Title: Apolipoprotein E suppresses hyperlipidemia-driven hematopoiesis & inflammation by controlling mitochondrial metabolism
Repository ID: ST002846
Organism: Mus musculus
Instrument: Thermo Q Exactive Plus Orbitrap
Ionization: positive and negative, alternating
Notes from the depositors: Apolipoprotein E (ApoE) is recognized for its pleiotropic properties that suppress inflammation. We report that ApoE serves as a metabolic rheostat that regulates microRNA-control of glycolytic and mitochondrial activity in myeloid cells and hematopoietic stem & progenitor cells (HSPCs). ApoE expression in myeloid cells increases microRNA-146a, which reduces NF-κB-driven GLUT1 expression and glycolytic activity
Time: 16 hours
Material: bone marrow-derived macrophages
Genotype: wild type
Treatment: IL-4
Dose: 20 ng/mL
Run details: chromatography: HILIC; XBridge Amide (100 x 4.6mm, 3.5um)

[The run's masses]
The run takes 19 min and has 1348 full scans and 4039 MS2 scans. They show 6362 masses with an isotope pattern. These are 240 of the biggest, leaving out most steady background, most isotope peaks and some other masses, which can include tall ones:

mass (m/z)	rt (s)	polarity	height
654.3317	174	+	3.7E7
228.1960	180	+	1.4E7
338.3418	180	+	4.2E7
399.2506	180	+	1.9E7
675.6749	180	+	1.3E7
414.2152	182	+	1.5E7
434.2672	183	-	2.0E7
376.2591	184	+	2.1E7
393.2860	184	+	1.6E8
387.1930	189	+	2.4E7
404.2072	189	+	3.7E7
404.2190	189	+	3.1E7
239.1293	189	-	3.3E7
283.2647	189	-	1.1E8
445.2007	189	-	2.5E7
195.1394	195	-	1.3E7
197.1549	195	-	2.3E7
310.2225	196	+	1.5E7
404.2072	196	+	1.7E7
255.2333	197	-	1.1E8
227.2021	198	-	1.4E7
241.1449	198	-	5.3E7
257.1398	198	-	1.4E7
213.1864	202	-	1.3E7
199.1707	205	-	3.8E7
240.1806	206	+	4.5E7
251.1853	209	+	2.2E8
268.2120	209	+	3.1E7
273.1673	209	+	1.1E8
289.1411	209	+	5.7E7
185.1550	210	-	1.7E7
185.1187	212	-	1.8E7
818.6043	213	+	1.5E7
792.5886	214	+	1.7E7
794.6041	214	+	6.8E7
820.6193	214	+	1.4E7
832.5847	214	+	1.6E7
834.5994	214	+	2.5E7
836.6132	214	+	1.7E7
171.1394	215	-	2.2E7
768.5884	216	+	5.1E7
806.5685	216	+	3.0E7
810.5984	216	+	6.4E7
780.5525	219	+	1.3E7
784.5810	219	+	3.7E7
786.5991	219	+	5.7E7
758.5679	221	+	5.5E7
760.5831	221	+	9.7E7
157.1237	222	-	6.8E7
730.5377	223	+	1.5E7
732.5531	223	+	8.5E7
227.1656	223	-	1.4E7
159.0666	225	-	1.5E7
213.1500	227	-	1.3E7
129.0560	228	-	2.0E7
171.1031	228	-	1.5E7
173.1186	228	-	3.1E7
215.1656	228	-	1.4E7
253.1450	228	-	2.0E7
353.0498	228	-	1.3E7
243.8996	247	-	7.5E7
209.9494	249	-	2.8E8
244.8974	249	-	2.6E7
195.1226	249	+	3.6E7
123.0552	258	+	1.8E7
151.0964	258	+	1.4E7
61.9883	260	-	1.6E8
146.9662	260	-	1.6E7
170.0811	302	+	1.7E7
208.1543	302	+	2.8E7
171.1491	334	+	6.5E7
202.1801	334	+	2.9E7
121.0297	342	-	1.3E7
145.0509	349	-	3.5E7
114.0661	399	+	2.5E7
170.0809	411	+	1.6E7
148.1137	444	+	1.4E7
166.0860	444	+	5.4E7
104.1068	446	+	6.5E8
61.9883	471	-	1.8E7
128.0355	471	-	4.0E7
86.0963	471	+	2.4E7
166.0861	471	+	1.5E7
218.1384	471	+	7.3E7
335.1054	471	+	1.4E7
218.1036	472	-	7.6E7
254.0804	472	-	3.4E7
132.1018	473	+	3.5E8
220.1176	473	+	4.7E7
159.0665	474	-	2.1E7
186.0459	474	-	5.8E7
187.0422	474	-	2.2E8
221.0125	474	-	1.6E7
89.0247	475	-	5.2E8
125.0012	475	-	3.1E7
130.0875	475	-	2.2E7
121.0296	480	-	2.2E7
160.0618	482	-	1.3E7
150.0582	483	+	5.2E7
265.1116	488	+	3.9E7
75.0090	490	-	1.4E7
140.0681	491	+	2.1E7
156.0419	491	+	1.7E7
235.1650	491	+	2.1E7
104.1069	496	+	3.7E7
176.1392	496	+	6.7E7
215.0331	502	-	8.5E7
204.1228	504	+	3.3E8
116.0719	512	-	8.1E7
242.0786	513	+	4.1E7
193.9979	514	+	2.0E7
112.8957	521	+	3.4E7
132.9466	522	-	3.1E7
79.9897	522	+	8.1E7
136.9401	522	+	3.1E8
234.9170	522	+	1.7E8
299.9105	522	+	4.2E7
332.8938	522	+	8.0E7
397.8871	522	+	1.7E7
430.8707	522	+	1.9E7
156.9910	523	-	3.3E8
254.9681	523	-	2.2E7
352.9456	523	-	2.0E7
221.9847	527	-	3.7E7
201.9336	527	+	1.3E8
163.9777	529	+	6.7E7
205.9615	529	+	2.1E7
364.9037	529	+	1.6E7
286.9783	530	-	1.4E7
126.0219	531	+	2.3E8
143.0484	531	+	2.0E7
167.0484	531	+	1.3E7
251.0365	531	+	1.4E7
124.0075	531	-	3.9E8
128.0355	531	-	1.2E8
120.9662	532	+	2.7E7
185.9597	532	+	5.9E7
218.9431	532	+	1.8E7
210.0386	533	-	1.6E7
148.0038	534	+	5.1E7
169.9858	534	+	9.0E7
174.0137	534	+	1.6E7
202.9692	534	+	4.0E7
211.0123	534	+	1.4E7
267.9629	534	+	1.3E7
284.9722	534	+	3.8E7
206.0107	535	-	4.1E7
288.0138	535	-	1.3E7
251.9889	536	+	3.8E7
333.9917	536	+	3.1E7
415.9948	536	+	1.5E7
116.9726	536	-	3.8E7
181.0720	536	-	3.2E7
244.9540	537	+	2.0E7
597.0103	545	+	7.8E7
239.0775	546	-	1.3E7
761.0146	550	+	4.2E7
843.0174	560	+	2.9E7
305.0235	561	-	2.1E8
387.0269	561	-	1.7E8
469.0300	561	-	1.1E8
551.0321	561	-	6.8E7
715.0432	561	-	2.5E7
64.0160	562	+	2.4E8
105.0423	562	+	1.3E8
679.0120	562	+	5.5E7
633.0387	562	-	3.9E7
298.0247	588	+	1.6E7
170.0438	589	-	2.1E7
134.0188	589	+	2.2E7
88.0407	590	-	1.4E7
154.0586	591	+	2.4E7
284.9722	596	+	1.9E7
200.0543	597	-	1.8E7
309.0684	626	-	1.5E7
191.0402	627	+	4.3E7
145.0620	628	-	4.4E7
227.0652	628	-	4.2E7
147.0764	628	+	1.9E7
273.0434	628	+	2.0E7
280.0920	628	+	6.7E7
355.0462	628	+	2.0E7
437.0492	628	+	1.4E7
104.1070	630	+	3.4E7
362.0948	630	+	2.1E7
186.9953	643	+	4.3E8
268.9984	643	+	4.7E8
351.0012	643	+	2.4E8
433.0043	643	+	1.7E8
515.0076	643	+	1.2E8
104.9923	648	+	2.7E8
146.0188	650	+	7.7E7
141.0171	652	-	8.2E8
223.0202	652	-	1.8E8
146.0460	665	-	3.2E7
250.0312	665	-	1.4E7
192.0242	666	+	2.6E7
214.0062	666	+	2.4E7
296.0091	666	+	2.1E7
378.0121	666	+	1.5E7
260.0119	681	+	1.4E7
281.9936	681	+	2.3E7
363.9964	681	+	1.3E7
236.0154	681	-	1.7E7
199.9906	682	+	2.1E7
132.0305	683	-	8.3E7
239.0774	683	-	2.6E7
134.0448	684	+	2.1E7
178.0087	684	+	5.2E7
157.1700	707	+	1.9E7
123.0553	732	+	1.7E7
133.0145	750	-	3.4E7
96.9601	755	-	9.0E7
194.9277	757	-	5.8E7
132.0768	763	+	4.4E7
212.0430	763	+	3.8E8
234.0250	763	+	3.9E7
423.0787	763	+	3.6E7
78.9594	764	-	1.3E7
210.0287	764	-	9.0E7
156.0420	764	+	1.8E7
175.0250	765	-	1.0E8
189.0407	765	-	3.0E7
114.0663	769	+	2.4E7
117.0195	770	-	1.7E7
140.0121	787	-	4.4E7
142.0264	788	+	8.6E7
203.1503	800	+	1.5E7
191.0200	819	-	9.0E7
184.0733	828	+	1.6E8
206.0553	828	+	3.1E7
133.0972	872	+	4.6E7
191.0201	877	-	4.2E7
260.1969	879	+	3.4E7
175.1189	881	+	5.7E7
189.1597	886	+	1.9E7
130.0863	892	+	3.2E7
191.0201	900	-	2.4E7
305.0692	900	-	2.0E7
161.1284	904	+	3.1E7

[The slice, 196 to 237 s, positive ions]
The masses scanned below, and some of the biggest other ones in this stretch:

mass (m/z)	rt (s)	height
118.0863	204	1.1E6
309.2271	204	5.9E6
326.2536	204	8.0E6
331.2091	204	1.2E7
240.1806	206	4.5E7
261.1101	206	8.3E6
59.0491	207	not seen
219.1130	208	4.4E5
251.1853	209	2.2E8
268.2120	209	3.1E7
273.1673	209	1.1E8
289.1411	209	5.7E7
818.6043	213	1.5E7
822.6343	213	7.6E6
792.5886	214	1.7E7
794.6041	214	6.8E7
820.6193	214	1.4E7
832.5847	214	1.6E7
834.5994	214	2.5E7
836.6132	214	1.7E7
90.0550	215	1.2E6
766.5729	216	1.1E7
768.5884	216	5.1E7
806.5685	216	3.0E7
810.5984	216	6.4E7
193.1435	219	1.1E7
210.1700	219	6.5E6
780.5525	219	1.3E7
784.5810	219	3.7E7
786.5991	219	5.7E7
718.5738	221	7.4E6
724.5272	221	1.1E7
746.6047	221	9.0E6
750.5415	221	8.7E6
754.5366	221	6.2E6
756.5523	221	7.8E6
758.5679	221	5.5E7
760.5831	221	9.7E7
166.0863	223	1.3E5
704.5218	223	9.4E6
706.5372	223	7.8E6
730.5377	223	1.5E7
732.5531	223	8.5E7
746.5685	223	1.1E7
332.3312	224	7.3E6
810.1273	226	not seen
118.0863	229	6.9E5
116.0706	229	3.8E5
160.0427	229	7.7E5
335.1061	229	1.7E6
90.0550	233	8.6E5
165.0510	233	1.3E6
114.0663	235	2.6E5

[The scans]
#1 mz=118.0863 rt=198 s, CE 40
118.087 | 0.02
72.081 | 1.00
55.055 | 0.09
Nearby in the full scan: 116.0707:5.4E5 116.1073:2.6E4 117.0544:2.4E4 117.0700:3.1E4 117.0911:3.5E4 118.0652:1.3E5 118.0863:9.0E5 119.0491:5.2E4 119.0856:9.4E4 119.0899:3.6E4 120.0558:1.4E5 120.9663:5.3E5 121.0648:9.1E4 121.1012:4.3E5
The ion is C5H12NO2+. Estimated probability 1.00. Likely class: Carboxylic acids and derivatives.
Peak assignments:
55.055 C4H7+ (loss of CH5NO2)
72.081 C4H10N+ (loss of CH2O2)
118.087 C5H12NO2+ precursor

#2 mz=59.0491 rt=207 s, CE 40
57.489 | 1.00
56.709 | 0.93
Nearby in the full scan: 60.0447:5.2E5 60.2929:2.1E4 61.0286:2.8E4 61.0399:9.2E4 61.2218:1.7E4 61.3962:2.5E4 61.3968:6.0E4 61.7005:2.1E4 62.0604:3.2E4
Tentative composition C3H7O+. Possibly formed in the source. Much of the strong signal is not assigned to this ion.

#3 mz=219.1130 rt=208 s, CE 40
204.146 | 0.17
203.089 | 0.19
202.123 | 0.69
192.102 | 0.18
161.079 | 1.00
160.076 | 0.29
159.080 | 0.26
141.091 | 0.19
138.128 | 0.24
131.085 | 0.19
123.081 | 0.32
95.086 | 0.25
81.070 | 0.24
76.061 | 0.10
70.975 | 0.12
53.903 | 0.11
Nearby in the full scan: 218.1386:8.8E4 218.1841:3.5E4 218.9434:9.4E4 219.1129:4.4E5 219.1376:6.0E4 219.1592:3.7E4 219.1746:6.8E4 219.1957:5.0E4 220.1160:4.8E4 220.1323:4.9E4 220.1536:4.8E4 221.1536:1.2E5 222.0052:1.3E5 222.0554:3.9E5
Tentative composition C12H15N2O2+. Much of the strong signal is not assigned to this ion.

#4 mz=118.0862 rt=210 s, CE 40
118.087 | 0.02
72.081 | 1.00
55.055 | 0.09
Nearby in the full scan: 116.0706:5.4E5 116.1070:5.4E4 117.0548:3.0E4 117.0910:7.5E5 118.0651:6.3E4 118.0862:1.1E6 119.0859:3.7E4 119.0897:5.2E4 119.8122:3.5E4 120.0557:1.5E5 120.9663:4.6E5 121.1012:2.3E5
The ion is C5H12NO2+. Estimated probability 1.00. Likely class: Carboxylic acids and derivatives.
Peak assignments:
55.055 C4H7+ (loss of CH5NO2)
72.081 C4H10N+ (loss of CH2O2)
118.087 C5H12NO2+ precursor

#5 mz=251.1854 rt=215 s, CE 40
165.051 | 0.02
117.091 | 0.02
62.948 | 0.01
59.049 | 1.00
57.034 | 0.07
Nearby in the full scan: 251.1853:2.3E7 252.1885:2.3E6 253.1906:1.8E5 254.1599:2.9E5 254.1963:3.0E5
[M+H]+ of C12H26O5; best candidate, uncertain: Tetrapropylene glycol, CC(O)COC(C)COC(C)COC(C)CO. Estimated probability 0.52. Likely class: Organooxygen compounds.
Ranked candidates for C12H26O5 [M+H]+:
Tetrapropylene glycol, CC(O)COC(C)COC(C)COC(C)CO 0.52
CC(O)COCC(C)OC(C)COCC(C)O 0.07
1-[2-[2-(2-hydroxypropoxy)propoxy]propoxy]propan-2-ol, CC(O)COCC(C)OCC(C)OCC(C)O 0.06
3-[3-[3-(3-hydroxypropoxy)propoxy]propoxy]propan-1-ol, OCCCOCCCOCCCOCCCO 0.04
none of these 0.31
Peak assignments:
57.034 C3H5O+
59.049 C3H7O+

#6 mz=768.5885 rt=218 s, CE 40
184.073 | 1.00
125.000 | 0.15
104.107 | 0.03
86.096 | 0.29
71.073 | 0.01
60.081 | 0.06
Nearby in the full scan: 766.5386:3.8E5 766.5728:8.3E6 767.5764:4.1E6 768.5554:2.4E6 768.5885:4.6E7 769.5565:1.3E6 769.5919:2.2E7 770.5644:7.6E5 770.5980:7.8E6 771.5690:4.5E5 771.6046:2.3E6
Lipid: PC O-36:4 (C44H82NO7P, [M+H]+).
Peak assignments:
60.081 C3H10N+
86.096 C5H12N+
125.000 C2H6O4P+
184.073 C5H15NO4P+

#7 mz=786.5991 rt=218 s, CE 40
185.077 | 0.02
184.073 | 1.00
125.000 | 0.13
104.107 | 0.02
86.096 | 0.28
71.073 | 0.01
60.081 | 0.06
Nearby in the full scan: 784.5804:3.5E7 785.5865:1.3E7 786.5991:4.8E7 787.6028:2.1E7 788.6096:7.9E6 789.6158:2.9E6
Lipid: PC 36:2 (C44H84NO8P, [M+H]+).
Peak assignments:
60.081 C3H10N+
86.096 C5H12N+
125.000 C2H6O4P+
184.073 C5H15NO4P+

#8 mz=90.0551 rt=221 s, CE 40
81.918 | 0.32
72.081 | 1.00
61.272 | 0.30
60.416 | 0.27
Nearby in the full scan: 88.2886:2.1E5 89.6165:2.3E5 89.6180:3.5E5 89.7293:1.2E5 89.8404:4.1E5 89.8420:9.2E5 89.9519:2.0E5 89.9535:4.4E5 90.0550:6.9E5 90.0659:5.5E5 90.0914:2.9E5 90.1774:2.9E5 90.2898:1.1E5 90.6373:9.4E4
Tentative composition C3H8NO2+. This scan alone may not settle the call. Much of the strong signal is not assigned to this ion. The spectrum may be mixed.

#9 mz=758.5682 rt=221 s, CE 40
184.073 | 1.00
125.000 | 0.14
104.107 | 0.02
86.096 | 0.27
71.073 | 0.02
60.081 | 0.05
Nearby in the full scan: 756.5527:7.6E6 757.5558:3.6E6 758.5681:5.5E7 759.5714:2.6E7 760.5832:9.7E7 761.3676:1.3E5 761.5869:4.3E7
PC 34:2, C42H80NO8P, [M+H]+; phosphatidylcholine by its class-specific fragments.
Peak assignments:
60.081 C3H10N+
86.096 C5H12N+
125.000 C2H6O4P+
184.073 C5H15NO4P+

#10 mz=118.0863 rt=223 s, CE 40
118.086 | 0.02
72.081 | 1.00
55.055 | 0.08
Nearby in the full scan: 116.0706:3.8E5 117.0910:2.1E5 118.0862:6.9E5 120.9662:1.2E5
The ion is C5H12NO2+. Estimated probability 1.00. Likely class: Carboxylic acids and derivatives.
Peak assignments:
55.055 C4H7+ (loss of CH5NO2)
72.081 C4H10N+ (loss of CH2O2)
118.086 C5H12NO2+ precursor

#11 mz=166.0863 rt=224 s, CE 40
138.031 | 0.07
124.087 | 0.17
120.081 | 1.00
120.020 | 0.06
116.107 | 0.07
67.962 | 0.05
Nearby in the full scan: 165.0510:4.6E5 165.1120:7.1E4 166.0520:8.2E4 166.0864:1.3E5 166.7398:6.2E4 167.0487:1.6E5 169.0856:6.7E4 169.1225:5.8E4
Likely formula C9H11NO2 ([M+H]+, ion C9H12NO2+). Estimated probability 0.97.
Ranked candidates for C9H11NO2 [M+H]+:
Phenylalanine, NC(Cc1ccccc1)C(=O)O 0.30
none of these 0.70
Peak assignments:
120.081 C8H10N+ (loss of CH2O2)

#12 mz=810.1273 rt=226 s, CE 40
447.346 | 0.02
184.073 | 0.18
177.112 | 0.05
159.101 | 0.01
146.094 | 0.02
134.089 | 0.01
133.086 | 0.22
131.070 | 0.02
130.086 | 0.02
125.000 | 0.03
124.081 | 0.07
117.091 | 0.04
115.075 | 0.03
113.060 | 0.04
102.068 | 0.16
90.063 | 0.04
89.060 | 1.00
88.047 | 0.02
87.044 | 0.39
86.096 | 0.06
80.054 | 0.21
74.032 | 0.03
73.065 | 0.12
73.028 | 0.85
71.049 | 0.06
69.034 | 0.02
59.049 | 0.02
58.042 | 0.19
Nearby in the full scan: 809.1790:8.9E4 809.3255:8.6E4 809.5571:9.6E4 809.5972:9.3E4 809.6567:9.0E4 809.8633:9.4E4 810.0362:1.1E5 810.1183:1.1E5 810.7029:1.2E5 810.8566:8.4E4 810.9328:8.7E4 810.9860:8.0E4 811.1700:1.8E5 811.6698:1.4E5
Low-mass fragments fit 89.060 C4H9O2+, 87.044 C4H7O2+, 86.096 C5H12N+, 73.028 C3H5O2+.

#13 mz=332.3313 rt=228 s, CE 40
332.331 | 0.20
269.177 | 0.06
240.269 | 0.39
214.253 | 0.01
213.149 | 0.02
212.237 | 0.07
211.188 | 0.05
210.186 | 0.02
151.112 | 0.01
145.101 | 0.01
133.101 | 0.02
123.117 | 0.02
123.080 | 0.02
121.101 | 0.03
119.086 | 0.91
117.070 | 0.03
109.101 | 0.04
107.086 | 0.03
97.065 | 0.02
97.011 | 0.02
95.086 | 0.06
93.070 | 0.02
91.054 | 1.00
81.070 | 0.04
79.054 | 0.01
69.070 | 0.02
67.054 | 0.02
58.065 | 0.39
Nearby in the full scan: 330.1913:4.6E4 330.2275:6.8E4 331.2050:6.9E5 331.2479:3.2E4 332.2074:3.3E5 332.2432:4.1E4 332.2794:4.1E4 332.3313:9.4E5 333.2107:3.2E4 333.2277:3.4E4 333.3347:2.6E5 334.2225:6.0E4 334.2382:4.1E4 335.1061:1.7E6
Tentative composition C23H42N+. Estimated probability 0.79.
Ranked candidates for C23H42N [M]+:
dodecyl-[(4-ethylphenyl)methyl]-dimethylazanium, CCCCCCCCCCCC[N+](C)(C)Cc1ccc(CC)cc1 0.27
Benzyl-dimethyl-tetradecylammonium, CCCCCCCCCCCCCC[N+](C)(C)Cc1ccccc1 0.08
dodecyl-dimethyl-(1-phenylpropan-2-yl)azanium, CCCCCCCCCCCC[N+](C)(C)C(C)Cc1ccccc1 0.06
none of these 0.59
Peak assignments:
58.065 C3H8N+
91.054 C7H7+
95.086 C7H11+
119.086 C9H11+
212.237 C14H30N+
240.269 C16H34N+ (loss of C7H8)
332.331 C23H42N+ precursor

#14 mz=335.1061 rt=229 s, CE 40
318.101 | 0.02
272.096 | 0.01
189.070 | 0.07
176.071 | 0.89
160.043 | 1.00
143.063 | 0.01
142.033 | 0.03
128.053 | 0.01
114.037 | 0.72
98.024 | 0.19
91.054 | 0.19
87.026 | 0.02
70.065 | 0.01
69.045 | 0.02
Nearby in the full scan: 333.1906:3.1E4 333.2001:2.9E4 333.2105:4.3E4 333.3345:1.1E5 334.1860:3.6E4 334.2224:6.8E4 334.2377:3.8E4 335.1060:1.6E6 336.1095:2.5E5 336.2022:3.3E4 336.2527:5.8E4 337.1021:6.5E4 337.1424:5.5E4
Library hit: Penicillin G; C16H18N2O4S; [M+H]+; CC1(C)SC2C(NC(=O)Cc3ccccc3)C(=O)N2C1C(=O)O.
Peak assignments:
69.045 C3H5N2+
70.065 C4H8N+
87.026 C4H7S+
91.054 C7H7+ benzyl/tropylium
98.024 C4H4NO2+
114.037 C5H8NS+
128.053 C6H10NS+
142.033 C6H8NOS+
143.063 C6H11N2S+
160.043 C6H10NO2S+
176.071 C10H10NO2+

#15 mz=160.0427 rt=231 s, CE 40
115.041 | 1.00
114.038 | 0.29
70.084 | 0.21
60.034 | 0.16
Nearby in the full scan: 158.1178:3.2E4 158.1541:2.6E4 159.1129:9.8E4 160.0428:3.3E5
Elutes with scan 14, whose fragments include this mass, so it may be a piece formed before the scan. Going by this scan only: Tentative composition C6H10NO2S+. Much of the strong signal is not assigned to this ion.

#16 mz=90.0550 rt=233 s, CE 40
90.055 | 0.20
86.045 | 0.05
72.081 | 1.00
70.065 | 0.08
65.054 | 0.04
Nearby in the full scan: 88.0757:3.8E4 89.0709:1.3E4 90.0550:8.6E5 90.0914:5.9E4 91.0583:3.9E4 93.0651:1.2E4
Tentative composition C3H8NO2+. Much of the strong signal is not assigned to this ion.

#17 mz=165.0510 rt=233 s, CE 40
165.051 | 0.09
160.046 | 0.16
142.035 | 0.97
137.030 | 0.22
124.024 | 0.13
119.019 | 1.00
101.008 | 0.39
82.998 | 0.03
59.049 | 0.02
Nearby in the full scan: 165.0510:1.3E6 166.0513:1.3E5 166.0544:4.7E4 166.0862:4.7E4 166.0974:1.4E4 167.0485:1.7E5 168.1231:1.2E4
Likely magnesium adduct ion: MgC6H9N2O2+. Estimated probability 0.76.

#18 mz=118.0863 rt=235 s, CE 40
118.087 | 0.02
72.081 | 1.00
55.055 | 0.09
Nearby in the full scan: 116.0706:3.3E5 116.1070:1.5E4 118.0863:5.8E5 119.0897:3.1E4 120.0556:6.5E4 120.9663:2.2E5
The ion is C5H12NO2+. Estimated probability 1.00. Likely class: Carboxylic acids and derivatives.
Peak assignments:
55.055 C4H7+ (loss of CH5NO2)
72.081 C4H10N+ (loss of CH2O2)
118.087 C5H12NO2+ precursor

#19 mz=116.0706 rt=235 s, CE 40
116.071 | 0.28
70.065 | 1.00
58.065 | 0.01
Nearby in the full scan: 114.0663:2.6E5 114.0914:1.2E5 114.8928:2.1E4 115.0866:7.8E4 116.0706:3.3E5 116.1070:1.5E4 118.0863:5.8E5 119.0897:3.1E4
Likely Proline, O=C(O)C1CCCN1 or a close isomer (C5H9NO2, [M+H]+). Estimated probability 0.84.
Ranked candidates for C5H9NO2 [M+H]+:
Proline, O=C(O)C1CCCN1 0.49
none of these 0.51
Peak assignments:
70.065 C4H8N+ (loss of CH2O2)
116.071 C5H10NO2+ precursor

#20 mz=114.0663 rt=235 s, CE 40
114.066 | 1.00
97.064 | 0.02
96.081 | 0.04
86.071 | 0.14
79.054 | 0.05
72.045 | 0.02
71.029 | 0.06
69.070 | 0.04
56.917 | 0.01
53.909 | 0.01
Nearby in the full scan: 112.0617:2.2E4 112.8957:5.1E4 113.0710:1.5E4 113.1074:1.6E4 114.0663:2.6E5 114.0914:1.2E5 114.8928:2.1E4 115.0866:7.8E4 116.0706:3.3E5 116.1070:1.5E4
Likely formula C4H7N3O ([M+H]+, ion C4H8N3O+).

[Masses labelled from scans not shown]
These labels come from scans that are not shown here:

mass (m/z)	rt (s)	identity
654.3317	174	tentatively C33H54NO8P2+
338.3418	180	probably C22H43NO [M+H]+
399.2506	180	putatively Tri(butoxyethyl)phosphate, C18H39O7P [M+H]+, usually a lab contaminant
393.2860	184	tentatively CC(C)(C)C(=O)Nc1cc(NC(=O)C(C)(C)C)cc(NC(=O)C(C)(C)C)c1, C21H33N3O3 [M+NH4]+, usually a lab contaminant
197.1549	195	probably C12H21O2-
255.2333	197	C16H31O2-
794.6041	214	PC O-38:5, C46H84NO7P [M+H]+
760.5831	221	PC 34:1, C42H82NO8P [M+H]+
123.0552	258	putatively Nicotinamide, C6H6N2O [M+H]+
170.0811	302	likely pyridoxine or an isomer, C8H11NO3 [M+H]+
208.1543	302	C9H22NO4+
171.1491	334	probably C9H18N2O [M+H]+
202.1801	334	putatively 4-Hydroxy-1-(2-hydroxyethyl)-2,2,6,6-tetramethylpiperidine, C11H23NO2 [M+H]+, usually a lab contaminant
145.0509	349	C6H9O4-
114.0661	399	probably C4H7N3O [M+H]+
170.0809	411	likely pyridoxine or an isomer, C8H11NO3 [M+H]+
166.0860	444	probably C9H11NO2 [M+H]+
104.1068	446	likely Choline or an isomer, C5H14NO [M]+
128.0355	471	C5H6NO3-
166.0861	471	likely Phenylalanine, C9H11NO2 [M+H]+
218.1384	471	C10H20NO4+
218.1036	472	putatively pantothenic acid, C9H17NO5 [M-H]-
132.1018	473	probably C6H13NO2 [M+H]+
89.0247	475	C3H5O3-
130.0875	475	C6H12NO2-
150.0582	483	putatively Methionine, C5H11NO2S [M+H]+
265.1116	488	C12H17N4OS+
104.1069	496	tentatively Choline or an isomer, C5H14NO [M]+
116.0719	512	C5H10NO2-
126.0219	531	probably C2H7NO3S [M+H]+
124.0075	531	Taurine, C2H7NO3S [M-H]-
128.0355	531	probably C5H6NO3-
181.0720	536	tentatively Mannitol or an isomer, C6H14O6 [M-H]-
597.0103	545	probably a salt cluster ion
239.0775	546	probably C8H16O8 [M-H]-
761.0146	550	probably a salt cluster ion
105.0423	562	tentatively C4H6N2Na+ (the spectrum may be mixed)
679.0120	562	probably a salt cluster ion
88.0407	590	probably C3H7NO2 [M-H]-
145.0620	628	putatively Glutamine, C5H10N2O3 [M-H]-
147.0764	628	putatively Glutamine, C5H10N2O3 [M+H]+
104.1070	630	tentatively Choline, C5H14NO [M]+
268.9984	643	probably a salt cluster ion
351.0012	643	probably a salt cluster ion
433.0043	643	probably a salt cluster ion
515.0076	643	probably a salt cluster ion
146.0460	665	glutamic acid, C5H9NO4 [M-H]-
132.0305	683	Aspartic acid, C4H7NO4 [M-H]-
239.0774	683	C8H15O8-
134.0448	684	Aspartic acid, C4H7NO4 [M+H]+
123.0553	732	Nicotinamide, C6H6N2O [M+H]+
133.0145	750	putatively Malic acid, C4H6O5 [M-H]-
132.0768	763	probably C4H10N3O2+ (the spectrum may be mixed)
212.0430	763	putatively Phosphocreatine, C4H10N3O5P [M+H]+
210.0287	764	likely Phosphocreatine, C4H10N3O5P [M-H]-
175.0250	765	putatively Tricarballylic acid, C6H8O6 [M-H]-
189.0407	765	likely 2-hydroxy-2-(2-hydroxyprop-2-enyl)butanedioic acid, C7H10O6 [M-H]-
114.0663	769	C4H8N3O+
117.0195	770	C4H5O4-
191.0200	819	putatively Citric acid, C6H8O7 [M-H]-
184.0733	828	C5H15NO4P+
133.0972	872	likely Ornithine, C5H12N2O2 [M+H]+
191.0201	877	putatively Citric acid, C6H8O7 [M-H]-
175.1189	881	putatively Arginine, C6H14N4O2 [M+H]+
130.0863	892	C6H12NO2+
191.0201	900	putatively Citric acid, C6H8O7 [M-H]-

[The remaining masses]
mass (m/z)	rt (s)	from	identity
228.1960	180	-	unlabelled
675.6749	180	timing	probably [2M+H]+ of the molecule that gives 338.3418 (C22H43NO)
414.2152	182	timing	probably [M+K]+ of the molecule that gives 393.2860 (C21H33N3O3), usually a lab contaminant
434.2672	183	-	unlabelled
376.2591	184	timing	probably [M+H]+ of the molecule that gives 393.2860 (C21H33N3O3), usually a lab contaminant
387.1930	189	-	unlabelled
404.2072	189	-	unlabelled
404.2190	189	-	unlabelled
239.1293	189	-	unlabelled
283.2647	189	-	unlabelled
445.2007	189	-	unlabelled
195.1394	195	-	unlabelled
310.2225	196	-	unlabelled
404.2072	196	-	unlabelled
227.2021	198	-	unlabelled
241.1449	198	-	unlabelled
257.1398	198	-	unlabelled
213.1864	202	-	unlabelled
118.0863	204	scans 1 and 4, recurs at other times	C5H12NO2+ (perhaps background, or a peak's tail)
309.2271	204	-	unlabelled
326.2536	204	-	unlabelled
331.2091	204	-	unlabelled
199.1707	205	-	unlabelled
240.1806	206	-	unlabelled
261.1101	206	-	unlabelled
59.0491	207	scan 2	tentatively C3H7O+ (the spectrum may be mixed) (not in the survey scan, so doubtful)
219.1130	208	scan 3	tentatively C12H15N2O2+ (the spectrum may be mixed)
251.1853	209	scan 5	tentatively Tetrapropylene glycol, C12H26O5 [M+H]+, usually a lab contaminant
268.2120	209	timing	probably [M+NH4]+ of the molecule that gives 251.1853 (tentatively Tetrapropylene glycol), usually a lab contaminant
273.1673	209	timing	probably [M+Na]+ of the molecule that gives 251.1853 (tentatively Tetrapropylene glycol), usually a lab contaminant
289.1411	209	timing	probably [M+K]+ of the molecule that gives 251.1853 (tentatively Tetrapropylene glycol), usually a lab contaminant
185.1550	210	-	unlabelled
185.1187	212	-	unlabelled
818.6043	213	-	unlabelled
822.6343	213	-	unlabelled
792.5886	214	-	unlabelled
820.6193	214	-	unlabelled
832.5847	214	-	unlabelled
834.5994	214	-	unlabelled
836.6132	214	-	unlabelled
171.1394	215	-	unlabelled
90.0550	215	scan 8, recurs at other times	tentatively C3H8NO2+ (the spectrum may be mixed) (perhaps background, or a peak's tail)
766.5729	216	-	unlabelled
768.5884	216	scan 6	PC O-36:4, C44H82NO7P [M+H]+
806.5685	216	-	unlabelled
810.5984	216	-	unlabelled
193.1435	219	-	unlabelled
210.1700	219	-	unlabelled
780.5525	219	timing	probably [M+Na]+ of the molecule that gives 758.5679 (PC 34:2)
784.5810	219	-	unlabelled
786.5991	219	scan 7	PC 36:2, C44H84NO8P [M+H]+
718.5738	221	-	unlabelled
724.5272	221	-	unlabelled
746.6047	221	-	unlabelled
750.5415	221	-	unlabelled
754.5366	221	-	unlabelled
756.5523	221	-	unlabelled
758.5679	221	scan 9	PC 34:2, C42H80NO8P [M+H]+
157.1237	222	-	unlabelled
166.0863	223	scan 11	probably C9H11NO2 [M+H]+
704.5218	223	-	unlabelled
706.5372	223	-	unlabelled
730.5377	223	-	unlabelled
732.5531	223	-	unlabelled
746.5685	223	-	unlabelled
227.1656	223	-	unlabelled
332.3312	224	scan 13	tentatively C23H42N+
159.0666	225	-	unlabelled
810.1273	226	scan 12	unlabelled
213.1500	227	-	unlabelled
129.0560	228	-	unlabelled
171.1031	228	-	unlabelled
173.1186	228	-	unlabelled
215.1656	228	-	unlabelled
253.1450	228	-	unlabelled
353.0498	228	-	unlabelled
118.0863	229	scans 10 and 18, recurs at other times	C5H12NO2+ (perhaps background, or a peak's tail)
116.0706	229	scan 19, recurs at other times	likely Proline or an isomer, C5H9NO2 [M+H]+ (perhaps background, or a peak's tail)
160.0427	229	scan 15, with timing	C6H10NO2S+, probably an in-source fragment of the molecule that gives 335.1061 (putatively Penicillin G)
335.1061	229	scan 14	putatively Penicillin G, C16H18N2O4S [M+H]+
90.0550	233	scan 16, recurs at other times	tentatively C3H8NO2+ (the spectrum may be mixed) (perhaps background, or a peak's tail)
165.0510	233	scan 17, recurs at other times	probably a magnesium adduct ion (perhaps background, or a peak's tail)
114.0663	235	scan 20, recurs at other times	probably C4H7N3O [M+H]+ (perhaps background, or a peak's tail)
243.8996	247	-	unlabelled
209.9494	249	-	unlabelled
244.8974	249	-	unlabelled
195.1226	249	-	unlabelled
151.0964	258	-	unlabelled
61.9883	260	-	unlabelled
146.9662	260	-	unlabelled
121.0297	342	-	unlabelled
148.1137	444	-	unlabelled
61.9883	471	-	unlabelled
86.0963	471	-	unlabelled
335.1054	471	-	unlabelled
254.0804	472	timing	probably [M+Cl]- of the molecule that gives 218.1036 (putatively pantothenic acid)
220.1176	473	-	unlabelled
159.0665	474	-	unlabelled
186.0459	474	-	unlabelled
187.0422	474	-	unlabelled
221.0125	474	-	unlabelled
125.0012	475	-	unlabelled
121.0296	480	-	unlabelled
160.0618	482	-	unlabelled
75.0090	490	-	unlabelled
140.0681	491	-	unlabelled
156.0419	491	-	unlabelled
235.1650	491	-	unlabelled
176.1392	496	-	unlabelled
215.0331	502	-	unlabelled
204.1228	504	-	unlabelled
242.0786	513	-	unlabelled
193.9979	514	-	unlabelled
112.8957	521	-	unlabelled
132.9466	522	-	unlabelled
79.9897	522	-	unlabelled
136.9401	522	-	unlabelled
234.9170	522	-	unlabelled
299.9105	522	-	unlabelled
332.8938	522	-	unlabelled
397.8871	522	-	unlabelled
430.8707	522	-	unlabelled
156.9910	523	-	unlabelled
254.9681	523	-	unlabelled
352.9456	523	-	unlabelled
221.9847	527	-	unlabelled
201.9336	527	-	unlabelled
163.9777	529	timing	probably [M+K]+ of the molecule that gives 126.0219 (C2H7NO3S)
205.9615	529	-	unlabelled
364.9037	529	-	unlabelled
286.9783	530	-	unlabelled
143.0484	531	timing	probably [M+NH4]+ of the molecule that gives 126.0219 (C2H7NO3S)
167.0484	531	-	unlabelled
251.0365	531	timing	probably [2M+H]+ of the molecule that gives 126.0219 (C2H7NO3S)
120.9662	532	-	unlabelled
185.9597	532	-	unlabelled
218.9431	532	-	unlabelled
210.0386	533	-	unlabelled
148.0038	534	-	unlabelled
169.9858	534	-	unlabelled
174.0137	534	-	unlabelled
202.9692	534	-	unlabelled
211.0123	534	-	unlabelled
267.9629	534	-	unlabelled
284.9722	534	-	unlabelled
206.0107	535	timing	probably [M-H+CH3COONa]- of the molecule that gives 124.0075 (Taurine)
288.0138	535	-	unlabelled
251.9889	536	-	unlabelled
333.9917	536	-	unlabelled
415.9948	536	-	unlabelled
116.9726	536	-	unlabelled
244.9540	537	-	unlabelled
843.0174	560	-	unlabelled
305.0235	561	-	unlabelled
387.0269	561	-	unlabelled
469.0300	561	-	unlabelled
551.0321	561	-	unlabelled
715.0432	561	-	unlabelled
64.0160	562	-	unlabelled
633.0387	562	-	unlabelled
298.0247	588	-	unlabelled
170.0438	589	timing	probably [M-H+CH3COONa]- of the molecule that gives 88.0407 (C3H7NO2)
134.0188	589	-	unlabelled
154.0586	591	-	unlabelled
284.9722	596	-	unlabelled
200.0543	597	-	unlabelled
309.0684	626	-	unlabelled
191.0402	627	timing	probably [M+2Na-H]+ of the molecule that gives 147.0764 (putatively Glutamine)
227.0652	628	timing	probably [M-H+CH3COONa]- of the molecule that gives 145.0620 (putatively Glutamine)
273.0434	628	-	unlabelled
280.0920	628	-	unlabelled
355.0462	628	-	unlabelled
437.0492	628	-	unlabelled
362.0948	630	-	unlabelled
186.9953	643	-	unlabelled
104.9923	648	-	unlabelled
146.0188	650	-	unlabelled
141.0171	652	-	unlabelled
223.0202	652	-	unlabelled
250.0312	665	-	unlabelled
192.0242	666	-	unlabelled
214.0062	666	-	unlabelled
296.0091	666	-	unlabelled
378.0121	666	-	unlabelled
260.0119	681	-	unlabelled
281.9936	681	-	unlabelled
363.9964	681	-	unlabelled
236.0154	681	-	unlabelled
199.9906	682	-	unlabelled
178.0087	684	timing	probably [M+2Na-H]+ of the molecule that gives 134.0448 (Aspartic acid)
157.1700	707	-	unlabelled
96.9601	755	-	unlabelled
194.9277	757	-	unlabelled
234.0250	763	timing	probably [M+Na]+ of the molecule that gives 212.0430 (putatively Phosphocreatine)
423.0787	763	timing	probably [2M+H]+ of the molecule that gives 212.0430 (putatively Phosphocreatine)
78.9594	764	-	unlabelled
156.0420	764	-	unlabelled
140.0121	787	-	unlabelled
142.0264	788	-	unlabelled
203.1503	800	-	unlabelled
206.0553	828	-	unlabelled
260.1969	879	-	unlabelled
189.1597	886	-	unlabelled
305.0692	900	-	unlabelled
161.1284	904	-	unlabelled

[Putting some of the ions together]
- At 180 s, 2 masses probably come from one molecule, C22H43NO: 338.3418 [M+H]+ and 675.6749 [2M+H]+.
- At 184 s, 3 masses probably come from one molecule, tentatively CC(C)(C)C(=O)Nc1cc(NC(=O)C(C)(C)C)cc(NC(=O)C(C)(C)C)c1 (C21H33N3O3), usually a lab contaminant: 393.2860 [M+NH4]+, 376.2591 [M+H]+ and 414.2152 [M+K]+.
- At 209 s, 4 masses probably come from one molecule, tentatively Tetrapropylene glycol (C12H26O5), usually a lab contaminant: 251.1853 [M+H]+, 273.1673 [M+Na]+, 268.2120 [M+NH4]+ and 289.1411 [M+K]+.
- At 221 s, 2 masses probably come from one molecule, PC 34:2 (C42H80NO8P): 758.5679 [M+H]+ and 780.5525 [M+Na]+.
- At 229 s, 2 masses probably come from one molecule, putatively Penicillin G (C16H18N2O4S): 335.1061 [M+H]+ and 160.0427 fragment.
- At 472 s, 2 masses probably come from one molecule, putatively pantothenic acid (C9H17NO5): 218.1036 [M-H]- and 254.0804 [M+Cl]-.
- At 531 s, 4 masses probably come from one molecule, C2H7NO3S: 126.0219 [M+H]+, 143.0484 [M+NH4]+, 163.9777 [M+K]+ and 251.0365 [2M+H]+.
- At 531 s, 2 masses probably come from one molecule, Taurine (C2H7NO3S): 124.0075 [M-H]- and 206.0107 [M-H+CH3COONa]-.
- At 590 s, 2 masses probably come from one molecule, C3H7NO2: 88.0407 [M-H]- and 170.0438 [M-H+CH3COONa]-.
- At 628 s, 2 masses probably come from one molecule, putatively Glutamine (C5H10N2O3): 145.0620 [M-H]- and 227.0652 [M-H+CH3COONa]-.
- At 628 s, 2 masses probably come from one molecule, putatively Glutamine (C5H10N2O3): 147.0764 [M+H]+ and 191.0402 [M+2Na-H]+.
- At 684 s, 2 masses probably come from one molecule, Aspartic acid (C4H7NO4): 134.0448 [M+H]+ and 178.0087 [M+2Na-H]+.
- At 763 s, 3 masses probably come from one molecule, putatively Phosphocreatine (C4H10N3O5P): 212.0430 [M+H]+, 234.0250 [M+Na]+ and 423.0787 [2M+H]+.